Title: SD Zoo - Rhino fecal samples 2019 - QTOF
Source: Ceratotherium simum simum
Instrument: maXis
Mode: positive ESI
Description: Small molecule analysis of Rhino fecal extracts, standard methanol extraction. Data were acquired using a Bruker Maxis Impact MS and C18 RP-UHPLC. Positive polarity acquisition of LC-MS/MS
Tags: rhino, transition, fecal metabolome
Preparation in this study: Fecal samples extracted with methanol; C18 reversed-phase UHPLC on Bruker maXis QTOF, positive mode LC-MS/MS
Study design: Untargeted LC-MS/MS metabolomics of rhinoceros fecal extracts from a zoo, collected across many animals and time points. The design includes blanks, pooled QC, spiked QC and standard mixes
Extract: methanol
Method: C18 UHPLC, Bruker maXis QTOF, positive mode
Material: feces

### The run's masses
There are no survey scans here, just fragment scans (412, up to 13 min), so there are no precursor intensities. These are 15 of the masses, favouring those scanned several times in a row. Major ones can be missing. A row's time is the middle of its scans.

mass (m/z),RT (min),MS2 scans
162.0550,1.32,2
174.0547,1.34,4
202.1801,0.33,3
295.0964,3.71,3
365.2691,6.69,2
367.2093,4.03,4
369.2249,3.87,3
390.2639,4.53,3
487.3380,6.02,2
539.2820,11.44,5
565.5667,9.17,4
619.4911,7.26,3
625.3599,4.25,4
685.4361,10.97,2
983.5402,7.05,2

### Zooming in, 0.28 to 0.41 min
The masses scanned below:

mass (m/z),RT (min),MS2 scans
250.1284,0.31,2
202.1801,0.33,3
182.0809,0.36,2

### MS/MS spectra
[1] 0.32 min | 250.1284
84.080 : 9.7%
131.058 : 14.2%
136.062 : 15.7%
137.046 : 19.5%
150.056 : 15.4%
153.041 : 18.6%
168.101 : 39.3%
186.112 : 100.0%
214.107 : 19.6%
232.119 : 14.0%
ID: Likely formula C10H19NO6 ([M+H]+, ion C10H20NO6+).
Peak assignments:
- 84.080 = C5H10N+
- 150.056 = C8H8NO2+
- 168.101 = C9H14NO2+
- 186.112 = C9H16NO3+
- 214.107 = C10H16NO4+
- 232.119 = C10H18NO5+

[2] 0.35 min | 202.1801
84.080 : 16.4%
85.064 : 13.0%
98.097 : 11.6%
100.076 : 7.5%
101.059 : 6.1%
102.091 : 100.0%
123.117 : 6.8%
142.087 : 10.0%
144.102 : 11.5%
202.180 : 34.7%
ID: Tentative: 4-Hydroxy-1-(2-hydroxyethyl)-2,2,6,6-tetramethylpiperidine (C11H23NO2, [M+H]+), CC1(C)CC(O)CC(C)(C)N1CCO, or a close isomer.
Peak assignments:
- 84.080 = C5H10N+
- 85.064 = C5H9O+
- 102.091 = C5H12NO+
- 123.117 = C9H15+
- 202.180 = C11H24NO2+ precursor

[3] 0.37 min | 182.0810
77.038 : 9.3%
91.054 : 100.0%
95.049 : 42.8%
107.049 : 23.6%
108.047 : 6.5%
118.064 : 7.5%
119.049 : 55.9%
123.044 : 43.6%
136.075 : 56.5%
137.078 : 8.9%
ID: Putatively Tyrosine (C9H11NO3, [M+H]+): NC(Cc1ccc(O)cc1)C(=O)O.
Peak assignments:
- 77.038 = C6H5+ phenyl
- 91.054 = C7H7+ benzyl/tropylium
- 95.049 = C6H7O+
- 107.049 = C7H7O+ hydroxybenzyl
- 119.049 = C8H7O+
- 123.044 = C7H7O2+
- 136.075 = C8H10NO+ tyrosine immonium

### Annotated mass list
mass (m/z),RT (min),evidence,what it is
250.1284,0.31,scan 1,probably C10H19NO6 [M+H]+
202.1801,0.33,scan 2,"tentatively 4-Hydroxy-1-(2-hydroxyethyl)-2,2,6,6-tetramethylpiperidine or an isomer, C11H23NO2 [M+H]+, usually a lab contaminant"
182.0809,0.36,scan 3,"putatively Tyrosine, C9H11NO3 [M+H]+"